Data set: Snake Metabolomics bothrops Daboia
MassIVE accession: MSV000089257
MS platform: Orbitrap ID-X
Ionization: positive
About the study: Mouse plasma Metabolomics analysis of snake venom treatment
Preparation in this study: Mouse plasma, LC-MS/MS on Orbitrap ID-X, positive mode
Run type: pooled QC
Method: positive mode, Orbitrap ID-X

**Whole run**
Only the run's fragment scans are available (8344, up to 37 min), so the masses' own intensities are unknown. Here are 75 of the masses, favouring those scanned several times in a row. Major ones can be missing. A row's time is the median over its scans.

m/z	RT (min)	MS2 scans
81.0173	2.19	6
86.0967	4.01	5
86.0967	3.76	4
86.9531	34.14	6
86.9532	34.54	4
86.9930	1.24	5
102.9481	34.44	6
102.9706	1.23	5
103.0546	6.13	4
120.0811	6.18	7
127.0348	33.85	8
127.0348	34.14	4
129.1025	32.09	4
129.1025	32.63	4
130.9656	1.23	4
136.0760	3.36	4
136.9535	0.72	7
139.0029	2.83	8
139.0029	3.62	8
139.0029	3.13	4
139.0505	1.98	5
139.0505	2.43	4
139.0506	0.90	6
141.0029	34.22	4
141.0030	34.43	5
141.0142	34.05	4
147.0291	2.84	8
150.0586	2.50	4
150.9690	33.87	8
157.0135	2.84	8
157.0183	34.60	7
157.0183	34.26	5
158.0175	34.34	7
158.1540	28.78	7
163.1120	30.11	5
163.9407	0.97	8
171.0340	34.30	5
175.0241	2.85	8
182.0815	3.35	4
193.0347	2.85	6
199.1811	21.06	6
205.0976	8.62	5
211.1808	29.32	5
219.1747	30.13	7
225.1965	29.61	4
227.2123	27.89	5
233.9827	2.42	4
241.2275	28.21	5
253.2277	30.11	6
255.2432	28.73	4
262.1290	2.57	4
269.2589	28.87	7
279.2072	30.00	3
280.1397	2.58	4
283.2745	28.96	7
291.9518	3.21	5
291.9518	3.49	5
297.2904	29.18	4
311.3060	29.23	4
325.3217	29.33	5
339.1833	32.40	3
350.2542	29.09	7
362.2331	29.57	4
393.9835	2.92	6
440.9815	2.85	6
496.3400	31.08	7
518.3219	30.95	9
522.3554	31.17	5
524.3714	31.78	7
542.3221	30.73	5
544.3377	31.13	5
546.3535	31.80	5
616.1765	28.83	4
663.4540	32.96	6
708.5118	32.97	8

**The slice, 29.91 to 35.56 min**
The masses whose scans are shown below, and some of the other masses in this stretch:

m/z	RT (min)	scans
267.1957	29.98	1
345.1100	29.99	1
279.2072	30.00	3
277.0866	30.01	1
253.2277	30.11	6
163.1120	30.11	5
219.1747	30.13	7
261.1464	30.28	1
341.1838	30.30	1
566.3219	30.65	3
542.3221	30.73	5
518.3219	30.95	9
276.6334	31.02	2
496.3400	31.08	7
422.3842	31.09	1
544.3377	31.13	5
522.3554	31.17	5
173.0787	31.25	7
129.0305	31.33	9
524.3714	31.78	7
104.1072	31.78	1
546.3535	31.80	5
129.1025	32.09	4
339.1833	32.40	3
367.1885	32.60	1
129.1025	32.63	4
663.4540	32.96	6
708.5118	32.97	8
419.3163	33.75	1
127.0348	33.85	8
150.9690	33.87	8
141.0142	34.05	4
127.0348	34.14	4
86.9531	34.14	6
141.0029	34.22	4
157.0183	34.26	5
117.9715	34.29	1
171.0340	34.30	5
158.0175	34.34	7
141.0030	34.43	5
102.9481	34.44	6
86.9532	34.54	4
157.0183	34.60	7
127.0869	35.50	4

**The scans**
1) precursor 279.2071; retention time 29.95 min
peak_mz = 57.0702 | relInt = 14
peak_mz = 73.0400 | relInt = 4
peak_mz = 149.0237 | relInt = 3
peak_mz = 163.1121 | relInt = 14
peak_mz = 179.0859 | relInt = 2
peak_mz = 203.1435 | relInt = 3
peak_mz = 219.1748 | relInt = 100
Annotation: Likely formula C16H26N2O2 ([M+H]+, ion C16H27N2O2+). Estimated probability 0.78. Class: Benzene and substituted derivatives.
Fragment ions: 219.1748 = C15H23O+ (loss of CH4N2O); 163.1121 = C11H15O+; 57.0702 = C4H9+
Ranked candidates for C16H26N2O2 [M+H]+: CN(Cc1cc(C(C)(C)C)c(O)c(C(C)(C)C)c1)N=O (in silico), p=14%; (3,5-ditert-butyl-4-hydroxyphenyl)methylurea, CC(C)(C)c1cc(CNC(N)=O)cc(C(C)(C)C)c1O, p=11%; other, p=75%

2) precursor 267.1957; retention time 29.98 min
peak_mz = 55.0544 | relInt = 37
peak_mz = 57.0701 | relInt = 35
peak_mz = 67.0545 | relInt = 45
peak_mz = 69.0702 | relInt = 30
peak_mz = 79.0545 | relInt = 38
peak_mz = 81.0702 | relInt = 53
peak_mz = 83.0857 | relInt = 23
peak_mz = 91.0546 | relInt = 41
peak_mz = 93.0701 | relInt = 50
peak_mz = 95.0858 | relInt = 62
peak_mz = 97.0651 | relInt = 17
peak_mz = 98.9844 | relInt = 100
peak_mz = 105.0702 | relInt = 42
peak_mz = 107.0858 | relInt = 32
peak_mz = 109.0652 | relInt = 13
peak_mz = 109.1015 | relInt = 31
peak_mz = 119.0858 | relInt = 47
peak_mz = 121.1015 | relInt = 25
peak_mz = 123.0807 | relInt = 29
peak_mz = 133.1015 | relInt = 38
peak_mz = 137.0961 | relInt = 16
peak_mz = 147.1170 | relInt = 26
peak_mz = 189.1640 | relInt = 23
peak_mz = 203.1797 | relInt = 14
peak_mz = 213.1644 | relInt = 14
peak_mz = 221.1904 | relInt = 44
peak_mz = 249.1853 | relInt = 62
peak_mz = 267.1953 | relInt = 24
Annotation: Ion formula C16H27O3+; adduct and structure open. Estimated probability 0.99.
Fragment ions: 267.1953 = C16H27O3+ precursor; 249.1853 = C16H25O2+ (loss of H2O); 221.1904 = C15H25O+ (loss of CH2O2); 213.1644 = C16H21+ (loss of 3 H2O); 203.1797 = C15H23+ (loss of CH2O2 + H2O); 189.1640 = C14H21+ (loss of C2H6O3); 147.1170 = C11H15+; 137.0961 = C9H13O+; 133.1015 = C10H13+; 123.0807 = C8H11O+; 121.1015 = C9H13+; 119.0858 = C9H11+; 109.1015 = C8H13+; 109.0652 = C7H9O+; 107.0858 = C8H11+; 105.0702 = C8H9+; 97.0651 = C6H9O+; 95.0858 = C7H11+; 93.0701 = C7H9+; 91.0546 = C7H7+; 83.0857 = C6H11+; 81.0702 = C6H9+; 79.0545 = C6H7+; 69.0702 = C5H9+; 67.0545 = C5H7+; 57.0701 = C4H9+; 55.0544 = C4H7+

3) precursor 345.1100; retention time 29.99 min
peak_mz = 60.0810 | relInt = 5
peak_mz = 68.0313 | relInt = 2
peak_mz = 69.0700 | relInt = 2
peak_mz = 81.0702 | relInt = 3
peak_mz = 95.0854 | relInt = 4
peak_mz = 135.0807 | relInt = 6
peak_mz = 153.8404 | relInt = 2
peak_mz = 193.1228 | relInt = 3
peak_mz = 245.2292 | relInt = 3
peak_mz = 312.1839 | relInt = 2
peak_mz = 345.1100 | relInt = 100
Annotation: Tentative composition C20H18NaO4+.

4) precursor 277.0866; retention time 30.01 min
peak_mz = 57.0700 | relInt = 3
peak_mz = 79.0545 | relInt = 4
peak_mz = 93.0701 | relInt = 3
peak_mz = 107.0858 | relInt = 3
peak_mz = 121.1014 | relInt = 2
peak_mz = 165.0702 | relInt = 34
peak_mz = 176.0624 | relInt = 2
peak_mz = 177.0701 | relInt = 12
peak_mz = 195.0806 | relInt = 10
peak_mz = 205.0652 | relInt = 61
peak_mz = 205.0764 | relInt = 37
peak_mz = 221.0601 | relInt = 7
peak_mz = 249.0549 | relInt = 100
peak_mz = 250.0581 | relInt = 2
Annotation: Tentative composition C18H13O3+. Estimated probability 0.86.
Fragment ions: 249.0549 = C16H9O3+ (loss of C2H4); 221.0601 = C15H9O2+ (loss of C3H4O); 205.0652 = C15H9O+ (loss of C3H4O2); 195.0806 = C14H11O+ (loss of C4H2O2); 177.0701 = C14H9+; 165.0702 = C13H9+
Ranked candidates for C18H14O4 [M+H-H2O]+: 5-ethoxycarbonylphenanthrene-4-carboxylic acid, CCOC(=O)c1cccc2ccc3cccc(C(=O)O)c3c12, p=33%; other, p=67%

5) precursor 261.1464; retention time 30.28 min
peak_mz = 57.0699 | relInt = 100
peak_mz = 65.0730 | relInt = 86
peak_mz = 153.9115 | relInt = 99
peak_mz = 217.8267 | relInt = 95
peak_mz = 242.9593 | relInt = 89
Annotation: Tentative composition C14H22NaO3+.

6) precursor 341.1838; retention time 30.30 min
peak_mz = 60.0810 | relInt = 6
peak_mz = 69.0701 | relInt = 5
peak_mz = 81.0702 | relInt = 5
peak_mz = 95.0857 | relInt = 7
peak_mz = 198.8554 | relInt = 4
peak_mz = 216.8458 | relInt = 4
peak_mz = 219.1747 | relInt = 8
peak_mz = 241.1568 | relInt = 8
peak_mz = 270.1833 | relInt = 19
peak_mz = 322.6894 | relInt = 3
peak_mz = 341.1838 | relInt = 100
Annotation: Tentative composition C18H26N2NaO3+. Estimated probability 0.70.
Fragment ions: 341.1838 = C18H26N2NaO3+ precursor; 270.1833 = C16H25NNaO+ (loss of C2HNO2); 241.1568 = C15H22NaO+; 219.1747 = C15H23O+; 95.0857 = C7H11+; 81.0702 = C6H9+; 69.0701 = C5H9+; 60.0810 = C3H10N+

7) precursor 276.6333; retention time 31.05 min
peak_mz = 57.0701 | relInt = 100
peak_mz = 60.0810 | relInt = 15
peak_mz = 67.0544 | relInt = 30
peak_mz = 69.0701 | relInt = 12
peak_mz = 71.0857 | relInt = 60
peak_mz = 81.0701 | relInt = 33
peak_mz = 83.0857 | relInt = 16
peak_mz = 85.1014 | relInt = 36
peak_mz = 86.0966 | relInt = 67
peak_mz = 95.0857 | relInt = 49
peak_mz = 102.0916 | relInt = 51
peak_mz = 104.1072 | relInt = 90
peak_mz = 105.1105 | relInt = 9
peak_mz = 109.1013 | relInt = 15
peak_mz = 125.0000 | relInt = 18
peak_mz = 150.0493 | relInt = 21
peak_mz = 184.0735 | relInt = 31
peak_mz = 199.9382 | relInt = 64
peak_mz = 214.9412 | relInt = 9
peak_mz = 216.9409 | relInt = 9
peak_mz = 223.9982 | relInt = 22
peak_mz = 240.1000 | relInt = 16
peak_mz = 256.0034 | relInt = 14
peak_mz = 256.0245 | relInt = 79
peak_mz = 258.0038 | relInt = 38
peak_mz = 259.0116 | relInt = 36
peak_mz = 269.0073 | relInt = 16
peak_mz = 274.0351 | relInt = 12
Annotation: Unknown.

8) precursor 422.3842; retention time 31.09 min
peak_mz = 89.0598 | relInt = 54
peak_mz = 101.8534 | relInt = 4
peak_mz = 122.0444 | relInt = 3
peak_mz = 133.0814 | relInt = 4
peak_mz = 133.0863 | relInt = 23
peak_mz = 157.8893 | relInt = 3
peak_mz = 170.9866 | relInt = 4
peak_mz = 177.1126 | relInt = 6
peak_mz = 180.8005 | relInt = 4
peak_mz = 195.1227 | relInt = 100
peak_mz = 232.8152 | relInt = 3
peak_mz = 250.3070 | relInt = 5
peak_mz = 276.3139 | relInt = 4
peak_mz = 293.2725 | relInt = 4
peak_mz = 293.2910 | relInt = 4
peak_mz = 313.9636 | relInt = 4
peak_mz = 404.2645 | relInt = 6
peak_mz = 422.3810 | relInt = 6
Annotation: Likely formula C23H48O5 ([M+NH4]+, ion C23H52NO5+). Estimated probability 0.88.
Fragment ions: 422.3810 = C23H52NO5+ precursor; 195.1227 = C8H19O5+
Ranked candidates for C23H48O5 [M+NH4]+: 2-[2-[2-(2-pentadecoxyethoxy)ethoxy]ethoxy]ethanol, CCCCCCCCCCCCCCCOCCOCCOCCOCCO, p=48%; other, p=52%

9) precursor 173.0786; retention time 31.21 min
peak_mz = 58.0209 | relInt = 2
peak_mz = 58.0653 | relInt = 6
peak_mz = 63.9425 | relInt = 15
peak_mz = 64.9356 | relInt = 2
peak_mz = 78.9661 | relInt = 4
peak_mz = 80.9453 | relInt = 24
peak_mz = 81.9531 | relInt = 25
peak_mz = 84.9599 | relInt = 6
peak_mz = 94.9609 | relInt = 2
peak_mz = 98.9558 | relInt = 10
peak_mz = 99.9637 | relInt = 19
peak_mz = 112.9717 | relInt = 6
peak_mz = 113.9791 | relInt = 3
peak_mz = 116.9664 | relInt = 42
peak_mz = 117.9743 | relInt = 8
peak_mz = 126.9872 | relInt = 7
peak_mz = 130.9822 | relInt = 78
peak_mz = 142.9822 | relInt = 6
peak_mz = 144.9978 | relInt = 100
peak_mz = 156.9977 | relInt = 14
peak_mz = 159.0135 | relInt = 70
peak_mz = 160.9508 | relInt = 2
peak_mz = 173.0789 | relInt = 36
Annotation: Tentative composition C6H14NaO4+. Some main peaks are unassigned, so the spectrum may be mixed.

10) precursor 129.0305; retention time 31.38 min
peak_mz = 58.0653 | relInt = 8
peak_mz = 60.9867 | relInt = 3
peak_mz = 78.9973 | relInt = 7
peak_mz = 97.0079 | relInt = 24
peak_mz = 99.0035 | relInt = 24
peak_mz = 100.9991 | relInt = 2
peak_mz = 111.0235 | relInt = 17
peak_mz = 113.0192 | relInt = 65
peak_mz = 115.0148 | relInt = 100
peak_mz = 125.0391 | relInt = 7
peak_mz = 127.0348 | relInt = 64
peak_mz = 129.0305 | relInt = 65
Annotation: Likely magnesium adduct ion: MgC6H5N2+. Estimated probability 0.94.

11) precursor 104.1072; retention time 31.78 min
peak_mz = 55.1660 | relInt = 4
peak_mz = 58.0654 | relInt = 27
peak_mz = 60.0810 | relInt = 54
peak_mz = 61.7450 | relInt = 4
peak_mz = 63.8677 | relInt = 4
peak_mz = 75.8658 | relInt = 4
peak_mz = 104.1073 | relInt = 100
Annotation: Ion formula C5H14NO+; adduct and structure open. Estimated probability 1.00. Class: Organonitrogen compounds. May be an in-source fragment.
Fragment ions: 104.1073 = C5H14NO+ precursor; 60.0810 = C3H10N+ (loss of C2H4O); 58.0654 = C3H8N+ (loss of C2H6O)

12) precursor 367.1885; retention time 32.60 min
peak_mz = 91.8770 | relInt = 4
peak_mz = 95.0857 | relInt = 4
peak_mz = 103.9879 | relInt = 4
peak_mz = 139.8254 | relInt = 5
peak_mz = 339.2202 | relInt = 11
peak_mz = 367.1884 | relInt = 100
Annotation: Tentative composition C21H28NaO4+.

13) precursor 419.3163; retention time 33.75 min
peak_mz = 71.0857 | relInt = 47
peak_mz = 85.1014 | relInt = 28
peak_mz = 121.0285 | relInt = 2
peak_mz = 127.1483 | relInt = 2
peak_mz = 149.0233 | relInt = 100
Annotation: Likely Diisononyl phthalate, CC(C)CCCCCCOC(=O)c1ccccc1C(=O)OCCCCCCC(C)C or a close isomer (C26H42O4, [M+H]+). Estimated probability 0.85. Class: Benzene and substituted derivatives.
Fragment ions: 149.0233 = C8H5O3+; 85.1014 = C6H13+; 71.0857 = C5H11+
Ranked candidates for C26H42O4 [M+H]+: Diisononyl phthalate, CC(C)CCCCCCOC(=O)c1ccccc1C(=O)OCCCCCCC(C)C, p=37%; Bis(3,5,5-trimethylhexyl) phthalate, CC(CCOC(=O)c1ccccc1C(=O)OCCC(C)CC(C)(C)C)CC(C)(C)C, p=8%; other, p=55%

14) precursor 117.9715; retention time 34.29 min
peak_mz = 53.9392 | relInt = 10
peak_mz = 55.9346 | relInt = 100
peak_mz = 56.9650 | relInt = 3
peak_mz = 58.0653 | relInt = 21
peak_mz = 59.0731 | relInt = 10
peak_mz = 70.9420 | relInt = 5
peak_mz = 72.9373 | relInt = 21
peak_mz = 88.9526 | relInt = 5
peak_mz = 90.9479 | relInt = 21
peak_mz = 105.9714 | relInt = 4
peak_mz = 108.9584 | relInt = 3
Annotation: Likely inorganic or metal-containing ion. Estimated probability 0.80.

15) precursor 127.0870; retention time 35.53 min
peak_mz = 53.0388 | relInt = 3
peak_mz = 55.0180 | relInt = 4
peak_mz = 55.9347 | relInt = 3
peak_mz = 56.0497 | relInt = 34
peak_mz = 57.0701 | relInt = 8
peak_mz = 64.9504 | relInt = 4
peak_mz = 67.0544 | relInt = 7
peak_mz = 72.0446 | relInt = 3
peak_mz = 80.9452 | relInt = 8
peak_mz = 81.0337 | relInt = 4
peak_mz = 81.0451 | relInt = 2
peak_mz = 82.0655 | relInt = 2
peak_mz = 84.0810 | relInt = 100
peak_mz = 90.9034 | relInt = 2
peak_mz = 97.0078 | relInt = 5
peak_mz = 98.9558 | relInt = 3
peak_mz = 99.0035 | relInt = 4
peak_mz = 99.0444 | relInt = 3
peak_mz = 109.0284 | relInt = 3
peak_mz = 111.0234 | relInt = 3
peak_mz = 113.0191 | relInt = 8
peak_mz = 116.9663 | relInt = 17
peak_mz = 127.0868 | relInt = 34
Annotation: Likely formula C6H10N2O ([M+H]+, ion C6H11N2O+). Estimated probability 0.76.
Fragment ions: 127.0868 = C6H11N2O+ precursor; 84.0810 = C5H10N+ (loss of HNCO); 67.0544 = C5H7+ (loss of CH4N2O); 57.0701 = C4H9+ (loss of C2H2N2O); 56.0497 = C3H6N+ (loss of C3H5NO)
Ranked candidates for C6H10N2O [M+H]+: C=CC1NC(=O)NC1C (in silico), p=14%; 4-ethyl-5,6-dihydro-1H-pyrimidin-2-one, CCC1=NC(=O)NCC1, p=11%; 5-ethyl-3,4-dihydro-1H-pyrimidin-2-one, CCC1=CNC(=O)NC1, p=6%; 5,6-dimethyl-3,4-dihydro-1H-pyrimidin-2-one, CC1=C(C)NC(=O)NC1, p=4%; 3,3a,4,5,6,6a-hexahydro-1H-cyclopenta[d]imidazol-2-one, O=C1NC2CCCC2N1, p=3%; other, p=62%

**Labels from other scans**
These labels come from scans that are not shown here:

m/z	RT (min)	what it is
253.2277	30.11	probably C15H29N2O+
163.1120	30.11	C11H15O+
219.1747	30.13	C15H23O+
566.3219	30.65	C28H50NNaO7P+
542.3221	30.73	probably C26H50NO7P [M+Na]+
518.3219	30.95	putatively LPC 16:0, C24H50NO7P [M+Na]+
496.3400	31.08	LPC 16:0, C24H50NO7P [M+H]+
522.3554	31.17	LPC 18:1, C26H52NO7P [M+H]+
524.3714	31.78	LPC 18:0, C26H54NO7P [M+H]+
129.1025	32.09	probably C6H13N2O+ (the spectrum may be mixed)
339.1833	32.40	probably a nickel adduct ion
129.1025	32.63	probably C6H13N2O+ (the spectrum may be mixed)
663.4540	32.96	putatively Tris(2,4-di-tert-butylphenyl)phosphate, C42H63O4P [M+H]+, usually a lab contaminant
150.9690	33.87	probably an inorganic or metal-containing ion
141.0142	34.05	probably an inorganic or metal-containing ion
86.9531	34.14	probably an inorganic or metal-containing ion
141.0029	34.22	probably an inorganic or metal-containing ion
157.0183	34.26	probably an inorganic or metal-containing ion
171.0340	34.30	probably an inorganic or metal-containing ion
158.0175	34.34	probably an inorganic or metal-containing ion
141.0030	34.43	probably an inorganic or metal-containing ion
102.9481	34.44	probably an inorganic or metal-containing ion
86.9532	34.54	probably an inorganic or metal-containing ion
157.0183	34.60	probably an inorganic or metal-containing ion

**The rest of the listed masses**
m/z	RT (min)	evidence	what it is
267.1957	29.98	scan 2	C16H27O3+
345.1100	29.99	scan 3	tentatively C20H18NaO4+
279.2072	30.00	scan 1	probably C16H26N2O2 [M+H]+
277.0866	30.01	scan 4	tentatively C18H13O3+
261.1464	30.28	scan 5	tentatively C14H22NaO3+
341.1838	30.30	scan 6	tentatively C18H26N2NaO3+
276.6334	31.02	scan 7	unknown
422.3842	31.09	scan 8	probably C23H48O5 [M+NH4]+
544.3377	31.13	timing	probably [M+Na]+ of the molecule that gives 522.3554 (LPC 18:1)
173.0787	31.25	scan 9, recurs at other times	tentatively C6H14NaO4+ (the spectrum may be mixed) (perhaps background, or a peak's tail)
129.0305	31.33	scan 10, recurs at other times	probably a magnesium adduct ion (perhaps background, or a peak's tail)
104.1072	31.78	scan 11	C5H14NO+
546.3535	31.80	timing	probably [M+Na]+ of the molecule that gives 524.3714 (LPC 18:0)
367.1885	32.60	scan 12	tentatively C21H28NaO4+
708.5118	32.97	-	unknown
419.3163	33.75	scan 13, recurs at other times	likely Diisononyl phthalate or an isomer, C26H42O4 [M+H]+, usually a lab contaminant (perhaps background, or a peak's tail)
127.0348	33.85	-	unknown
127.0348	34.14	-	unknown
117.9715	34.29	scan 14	probably an inorganic or metal-containing ion
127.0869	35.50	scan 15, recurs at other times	probably C6H10N2O [M+H]+ (perhaps background, or a peak's tail)

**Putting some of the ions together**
- At 31.17 min, 2 masses probably come from one molecule, LPC 18:1 (C26H52NO7P): 522.3554 [M+H]+ and 544.3377 [M+Na]+.
- At 31.78 min, 2 masses probably come from one molecule, LPC 18:0 (C26H54NO7P): 524.3714 [M+H]+ and 546.3535 [M+Na]+.